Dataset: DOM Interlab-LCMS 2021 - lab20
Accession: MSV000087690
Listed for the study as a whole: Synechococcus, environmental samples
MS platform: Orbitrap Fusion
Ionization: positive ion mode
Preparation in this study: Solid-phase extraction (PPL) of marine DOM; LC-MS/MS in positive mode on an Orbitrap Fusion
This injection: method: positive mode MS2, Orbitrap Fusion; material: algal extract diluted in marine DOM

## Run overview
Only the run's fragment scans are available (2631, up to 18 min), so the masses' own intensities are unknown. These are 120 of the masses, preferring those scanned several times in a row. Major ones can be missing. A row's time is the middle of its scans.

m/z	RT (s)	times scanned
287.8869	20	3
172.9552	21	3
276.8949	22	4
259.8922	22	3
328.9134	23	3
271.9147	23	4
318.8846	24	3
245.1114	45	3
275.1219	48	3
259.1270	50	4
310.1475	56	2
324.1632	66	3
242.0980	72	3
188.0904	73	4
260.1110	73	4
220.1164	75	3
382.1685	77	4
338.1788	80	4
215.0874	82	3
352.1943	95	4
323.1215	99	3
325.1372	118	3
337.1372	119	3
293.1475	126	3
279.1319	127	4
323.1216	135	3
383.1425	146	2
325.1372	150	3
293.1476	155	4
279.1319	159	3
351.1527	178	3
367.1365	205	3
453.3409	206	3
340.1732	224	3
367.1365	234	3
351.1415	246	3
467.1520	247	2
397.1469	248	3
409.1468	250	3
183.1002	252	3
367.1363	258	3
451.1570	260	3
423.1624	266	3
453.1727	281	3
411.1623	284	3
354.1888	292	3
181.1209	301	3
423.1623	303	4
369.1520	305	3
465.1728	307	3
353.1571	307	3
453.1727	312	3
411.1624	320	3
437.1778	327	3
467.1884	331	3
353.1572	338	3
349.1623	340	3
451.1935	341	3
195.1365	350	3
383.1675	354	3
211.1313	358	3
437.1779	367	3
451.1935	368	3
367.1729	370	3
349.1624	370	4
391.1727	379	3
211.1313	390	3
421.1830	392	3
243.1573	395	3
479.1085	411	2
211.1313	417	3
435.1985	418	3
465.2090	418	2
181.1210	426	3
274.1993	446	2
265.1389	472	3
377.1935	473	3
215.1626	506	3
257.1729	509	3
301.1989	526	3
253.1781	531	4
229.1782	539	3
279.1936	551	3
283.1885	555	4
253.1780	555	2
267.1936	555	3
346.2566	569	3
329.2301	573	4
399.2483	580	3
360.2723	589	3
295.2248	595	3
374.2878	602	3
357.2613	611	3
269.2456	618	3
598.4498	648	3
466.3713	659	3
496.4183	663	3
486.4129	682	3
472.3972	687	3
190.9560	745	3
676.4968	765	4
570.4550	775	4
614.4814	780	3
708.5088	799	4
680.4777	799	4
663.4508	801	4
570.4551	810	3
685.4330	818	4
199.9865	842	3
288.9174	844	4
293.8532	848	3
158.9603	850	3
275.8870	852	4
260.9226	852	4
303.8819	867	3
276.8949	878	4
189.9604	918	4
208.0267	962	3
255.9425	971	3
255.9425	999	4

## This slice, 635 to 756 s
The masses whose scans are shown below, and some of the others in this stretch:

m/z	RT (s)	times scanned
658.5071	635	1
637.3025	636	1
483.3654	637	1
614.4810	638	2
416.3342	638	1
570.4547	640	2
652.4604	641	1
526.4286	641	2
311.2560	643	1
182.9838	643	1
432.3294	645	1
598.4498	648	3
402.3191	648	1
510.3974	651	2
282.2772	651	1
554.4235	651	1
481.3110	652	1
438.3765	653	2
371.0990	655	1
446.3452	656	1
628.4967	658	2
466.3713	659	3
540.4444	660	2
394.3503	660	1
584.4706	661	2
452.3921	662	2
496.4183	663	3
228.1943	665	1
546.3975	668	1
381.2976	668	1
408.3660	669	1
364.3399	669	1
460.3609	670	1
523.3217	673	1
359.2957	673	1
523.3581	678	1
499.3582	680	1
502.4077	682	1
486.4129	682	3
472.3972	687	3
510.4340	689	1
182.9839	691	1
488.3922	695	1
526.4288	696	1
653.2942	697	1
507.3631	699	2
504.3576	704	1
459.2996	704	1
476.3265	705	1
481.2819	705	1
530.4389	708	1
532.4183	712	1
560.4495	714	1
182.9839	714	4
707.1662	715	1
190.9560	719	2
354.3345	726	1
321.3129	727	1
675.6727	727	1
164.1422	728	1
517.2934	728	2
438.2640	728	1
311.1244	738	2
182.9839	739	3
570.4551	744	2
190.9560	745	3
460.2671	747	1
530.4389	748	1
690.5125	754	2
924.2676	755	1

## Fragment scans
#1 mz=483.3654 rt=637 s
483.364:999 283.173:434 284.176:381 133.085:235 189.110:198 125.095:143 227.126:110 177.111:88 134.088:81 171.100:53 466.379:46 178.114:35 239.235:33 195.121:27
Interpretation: Small ions: 171.100 C9H15O3+, 133.085 C6H13O3+, 125.095 C8H13O+. Commonly read as 133.085 (polyethylene glycol unit), though other structures fit.

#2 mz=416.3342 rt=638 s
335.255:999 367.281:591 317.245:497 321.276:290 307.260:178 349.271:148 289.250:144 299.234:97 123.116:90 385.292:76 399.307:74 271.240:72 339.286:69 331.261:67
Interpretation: The ion is C23H46NO5+.

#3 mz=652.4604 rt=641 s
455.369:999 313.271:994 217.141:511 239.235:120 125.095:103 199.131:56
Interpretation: Small ions: 125.095 C8H13O+.

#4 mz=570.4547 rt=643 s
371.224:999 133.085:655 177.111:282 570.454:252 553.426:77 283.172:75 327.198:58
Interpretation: C29H64NO9+; most likely C29H60O9 as [M+NH4]+. No structure assigned.
Possible structures for C29H60O9 [M+NH4]+ (probability): CCCCCCCCCCCC(C)OCCOCCOCCOCCOCCOCCOCCOCCO (23%); CCCCCCCCCCCCCOCCOCCOCCOCCOCCOCCOCCOCCO (6%); CCCCCCC(CCCCCC)OCCOCCOCCOCCOCCOCCOCCOCCO (in silico) (3%); something else (68%)

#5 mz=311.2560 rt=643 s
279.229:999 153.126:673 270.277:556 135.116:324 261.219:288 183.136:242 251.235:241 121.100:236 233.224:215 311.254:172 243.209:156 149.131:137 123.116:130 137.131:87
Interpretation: [M+H]+ of FA 18:2;O methyl ester, C19H34O3.

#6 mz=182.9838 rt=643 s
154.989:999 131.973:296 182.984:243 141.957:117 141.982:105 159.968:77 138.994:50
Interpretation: Reads as inorganic or metal-containing ion.

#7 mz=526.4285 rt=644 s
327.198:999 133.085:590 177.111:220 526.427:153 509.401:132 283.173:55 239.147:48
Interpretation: C27H60NO8+; most likely C27H56O8 as [M+NH4]+. No structure assigned. Class: Organooxygen compounds.

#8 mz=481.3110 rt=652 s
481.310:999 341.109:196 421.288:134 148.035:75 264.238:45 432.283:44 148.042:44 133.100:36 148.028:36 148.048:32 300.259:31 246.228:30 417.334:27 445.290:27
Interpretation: Precursor loses 2 H2O to 445.290. Ion formula probably C25H46NaO7+. This scan alone may not settle the call.

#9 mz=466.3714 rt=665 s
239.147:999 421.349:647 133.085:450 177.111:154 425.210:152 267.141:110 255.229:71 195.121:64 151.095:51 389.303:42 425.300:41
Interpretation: Precursor loses CH3NO to 421.349. C24H52NO7+; most likely C24H48O7 as [M+NH4]+. No structure assigned.

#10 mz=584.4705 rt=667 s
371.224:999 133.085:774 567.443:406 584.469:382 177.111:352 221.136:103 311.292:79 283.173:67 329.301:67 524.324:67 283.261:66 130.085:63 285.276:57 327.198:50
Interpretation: Precursor loses NH3 to 567.443. C30H66NO9+; most likely C30H62O9 as [M+NH4]+. No structure assigned.
Possible structures for C30H62O9 [M+NH4]+ (probability): CCCCCCCCCCCCCCOCCOCCOCCOCCOCCOCCOCCOCCO (43%); CCCCCCCCCCCCC(C)OCCOCCOCCOCCOCCOCCOCCOCCO (in silico) (5%); something else (52%)

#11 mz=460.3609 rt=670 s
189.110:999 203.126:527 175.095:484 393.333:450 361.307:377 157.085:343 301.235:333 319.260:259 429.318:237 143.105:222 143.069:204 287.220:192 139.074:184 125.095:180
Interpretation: Precursor loses CH5N to 429.318. C25H50NO6+; most likely C25H46O6 as [M+NH4]+. No structure assigned. This scan alone may not settle the call.

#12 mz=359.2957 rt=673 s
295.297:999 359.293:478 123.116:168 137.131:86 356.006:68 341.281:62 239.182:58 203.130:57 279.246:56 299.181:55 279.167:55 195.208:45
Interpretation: Small ions: 137.131 C10H17+, 123.116 C9H15+.

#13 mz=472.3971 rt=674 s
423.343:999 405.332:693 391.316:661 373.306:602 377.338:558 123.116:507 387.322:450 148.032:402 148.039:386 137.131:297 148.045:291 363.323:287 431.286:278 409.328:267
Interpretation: Ion formula probably C27H54NO5+.

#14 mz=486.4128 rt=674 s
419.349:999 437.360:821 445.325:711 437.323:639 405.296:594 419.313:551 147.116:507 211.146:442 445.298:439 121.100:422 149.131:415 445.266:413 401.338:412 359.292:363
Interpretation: Ion formula probably C28H56NO5+.

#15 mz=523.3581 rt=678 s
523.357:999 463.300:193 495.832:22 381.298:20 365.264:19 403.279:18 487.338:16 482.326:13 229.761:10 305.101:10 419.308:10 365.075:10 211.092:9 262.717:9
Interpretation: Ion formula probably C28H52NaO7+. Another ion of the same compound would help confirm this.

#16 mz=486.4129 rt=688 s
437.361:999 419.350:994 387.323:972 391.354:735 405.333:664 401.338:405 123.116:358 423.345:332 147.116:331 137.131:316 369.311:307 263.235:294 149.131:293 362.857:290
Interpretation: Ion formula probably C28H56NO5+. This scan alone may not settle the call.

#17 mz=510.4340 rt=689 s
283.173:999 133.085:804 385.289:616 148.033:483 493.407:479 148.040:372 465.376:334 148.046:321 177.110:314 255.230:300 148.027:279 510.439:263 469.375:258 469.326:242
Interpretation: Precursor loses NH3 to 493.407, C2H7N to 465.376. Small ions: 133.085 C6H13O3+. Commonly read as 133.085 (polyethylene glycol unit), though other structures fit.

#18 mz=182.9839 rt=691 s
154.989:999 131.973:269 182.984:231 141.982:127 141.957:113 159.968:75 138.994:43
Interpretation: Reads as inorganic or metal-containing ion. This scan alone may not settle the call.

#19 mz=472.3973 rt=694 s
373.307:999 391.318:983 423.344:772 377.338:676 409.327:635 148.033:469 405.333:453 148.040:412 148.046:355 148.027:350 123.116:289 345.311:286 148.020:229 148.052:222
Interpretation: C27H54NO5+; most likely C27H50O5 as [M+NH4]+. No structure assigned. This scan alone may not settle the call.

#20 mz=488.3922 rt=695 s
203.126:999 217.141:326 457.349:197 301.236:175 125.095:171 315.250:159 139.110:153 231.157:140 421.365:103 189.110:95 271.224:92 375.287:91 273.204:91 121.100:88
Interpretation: Precursor loses CH5N to 457.349. C27H54NO6+; most likely C27H50O6 as [M+NH4]+. No structure assigned.

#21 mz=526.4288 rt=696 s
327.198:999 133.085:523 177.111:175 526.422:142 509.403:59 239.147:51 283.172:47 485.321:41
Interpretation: C27H60NO8+; most likely C27H56O8 as [M+NH4]+. No structure assigned. Class: Organooxygen compounds.

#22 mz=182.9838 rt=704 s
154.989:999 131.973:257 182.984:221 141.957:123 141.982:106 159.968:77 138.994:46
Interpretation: Reads as inorganic or metal-containing ion. This scan alone may not settle the call.

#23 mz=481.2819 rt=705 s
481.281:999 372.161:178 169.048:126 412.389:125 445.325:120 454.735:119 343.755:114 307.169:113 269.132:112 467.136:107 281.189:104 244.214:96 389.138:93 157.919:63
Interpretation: Ion formula probably C28H43NaO3P+. Another ion of the same compound would help confirm this.

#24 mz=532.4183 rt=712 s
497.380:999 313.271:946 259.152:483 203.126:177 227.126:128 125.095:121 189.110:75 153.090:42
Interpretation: Precursor loses H2O + NH3 to 497.380. C29H58NO7+; most likely C29H54O7 as [M+NH4]+. No structure assigned. Class: Glycerolipids.
Possible structures for C29H54O7 [M+NH4]+ (probability): CCCCCCCCCCCCCCCC(=O)OCC(CO)OC(=O)CCCCCCCC(=O)OC (in silico) (5%); CCCCCCCCCCCCCCCC(=O)OC(CO)COC(=O)CCCCCCCC(=O)OC (in silico) (5%); something else (90%)

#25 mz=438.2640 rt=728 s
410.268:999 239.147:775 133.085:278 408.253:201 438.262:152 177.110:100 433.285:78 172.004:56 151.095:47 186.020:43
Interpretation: Precursor loses CO to 410.268, CH2O to 408.253. Small ions: 133.085 C6H13O3+. Commonly read as 133.085 (polyethylene glycol unit), though other structures fit.

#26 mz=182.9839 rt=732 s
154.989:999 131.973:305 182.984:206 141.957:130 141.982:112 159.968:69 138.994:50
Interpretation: Reads as inorganic or metal-containing ion. This scan alone may not settle the call.

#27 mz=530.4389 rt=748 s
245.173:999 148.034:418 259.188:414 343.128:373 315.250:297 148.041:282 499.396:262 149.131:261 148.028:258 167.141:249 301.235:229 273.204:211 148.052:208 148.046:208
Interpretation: Precursor loses CH5N to 499.396. Small ions: 167.141 C11H19O+, 149.131 C11H17+.

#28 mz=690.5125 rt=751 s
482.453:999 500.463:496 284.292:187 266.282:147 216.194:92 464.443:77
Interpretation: Likely the lipid HexCer 31:1;O4 (C37H71NO10, [M+H]+).

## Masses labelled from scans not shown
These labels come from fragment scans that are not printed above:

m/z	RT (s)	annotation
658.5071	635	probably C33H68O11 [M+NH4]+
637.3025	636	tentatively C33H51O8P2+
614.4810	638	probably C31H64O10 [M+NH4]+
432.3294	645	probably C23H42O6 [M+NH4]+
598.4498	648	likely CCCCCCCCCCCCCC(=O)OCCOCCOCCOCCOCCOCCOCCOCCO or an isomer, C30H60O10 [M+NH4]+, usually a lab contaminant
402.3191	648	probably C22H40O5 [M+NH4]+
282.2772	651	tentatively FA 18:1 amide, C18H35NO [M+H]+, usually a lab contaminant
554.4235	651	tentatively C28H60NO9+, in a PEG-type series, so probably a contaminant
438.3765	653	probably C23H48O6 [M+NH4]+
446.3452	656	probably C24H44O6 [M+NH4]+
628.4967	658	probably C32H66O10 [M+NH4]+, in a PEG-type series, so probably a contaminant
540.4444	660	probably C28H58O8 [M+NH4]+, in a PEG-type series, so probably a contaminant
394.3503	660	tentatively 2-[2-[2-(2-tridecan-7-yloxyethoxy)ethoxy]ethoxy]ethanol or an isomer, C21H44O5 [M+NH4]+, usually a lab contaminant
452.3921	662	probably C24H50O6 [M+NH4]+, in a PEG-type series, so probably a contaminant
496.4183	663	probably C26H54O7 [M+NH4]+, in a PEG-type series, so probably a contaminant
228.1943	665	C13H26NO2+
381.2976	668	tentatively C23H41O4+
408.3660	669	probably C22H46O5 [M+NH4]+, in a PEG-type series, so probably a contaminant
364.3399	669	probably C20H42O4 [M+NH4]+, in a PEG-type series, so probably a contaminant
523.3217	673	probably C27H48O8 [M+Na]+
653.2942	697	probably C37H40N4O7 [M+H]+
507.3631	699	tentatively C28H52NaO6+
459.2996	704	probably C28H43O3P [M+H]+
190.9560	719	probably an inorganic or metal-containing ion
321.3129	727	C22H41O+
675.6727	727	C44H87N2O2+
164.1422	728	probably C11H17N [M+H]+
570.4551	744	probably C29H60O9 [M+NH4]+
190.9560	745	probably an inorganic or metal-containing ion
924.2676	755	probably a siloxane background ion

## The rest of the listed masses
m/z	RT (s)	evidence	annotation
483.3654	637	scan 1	unassigned
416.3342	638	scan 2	C23H46NO5+
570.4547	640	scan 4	probably C29H60O9 [M+NH4]+
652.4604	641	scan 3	unassigned
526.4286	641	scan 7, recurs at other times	probably C27H56O8 [M+NH4]+ (perhaps background, or a peak's tail)
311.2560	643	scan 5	FA 18:2;O methyl ester, C19H34O3 [M+H]+
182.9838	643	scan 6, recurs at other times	probably an inorganic or metal-containing ion (perhaps background, or a peak's tail)
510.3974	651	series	likely a PEG-type polymer or detergent, in a series with steps of C2H4O
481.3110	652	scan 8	tentatively C25H46NaO7+
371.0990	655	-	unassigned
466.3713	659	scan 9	probably C24H48O7 [M+NH4]+, in a PEG-type series, so probably a contaminant
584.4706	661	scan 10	probably C30H62O9 [M+NH4]+, in a PEG-type series, so probably a contaminant
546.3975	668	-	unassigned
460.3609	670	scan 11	probably C25H46O6 [M+NH4]+
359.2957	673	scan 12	unassigned
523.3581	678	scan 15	tentatively C28H52NaO7+
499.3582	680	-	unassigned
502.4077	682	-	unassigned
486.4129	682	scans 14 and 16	tentatively C28H56NO5+
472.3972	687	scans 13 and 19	probably C27H50O5 [M+NH4]+
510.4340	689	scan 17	unassigned
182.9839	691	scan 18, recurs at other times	probably an inorganic or metal-containing ion (perhaps background, or a peak's tail)
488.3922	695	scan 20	probably C27H50O6 [M+NH4]+
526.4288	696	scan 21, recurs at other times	probably C27H56O8 [M+NH4]+ (perhaps background, or a peak's tail)
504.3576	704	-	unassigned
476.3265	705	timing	probably [M+NH4]+ of the molecule that gives 459.2996 (C28H43O3P)
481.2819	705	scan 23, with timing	probably [M+Na]+ of the molecule that gives 459.2996 (C28H43O3P)
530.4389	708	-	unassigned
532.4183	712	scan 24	probably C29H54O7 [M+NH4]+
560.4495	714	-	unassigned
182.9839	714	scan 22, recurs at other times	probably an inorganic or metal-containing ion (perhaps background, or a peak's tail)
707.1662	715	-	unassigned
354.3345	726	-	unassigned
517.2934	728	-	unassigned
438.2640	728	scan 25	unassigned
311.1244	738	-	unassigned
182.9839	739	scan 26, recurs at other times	probably an inorganic or metal-containing ion (perhaps background, or a peak's tail)
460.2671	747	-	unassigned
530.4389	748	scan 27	unassigned
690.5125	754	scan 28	likely HexCer 31:1;O4, C37H71NO10 [M+H]+

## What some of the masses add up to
- At 704 s, 3 masses probably come from one molecule, C28H43O3P: 459.2996 [M+H]+, 481.2819 [M+Na]+ and 476.3265 [M+NH4]+.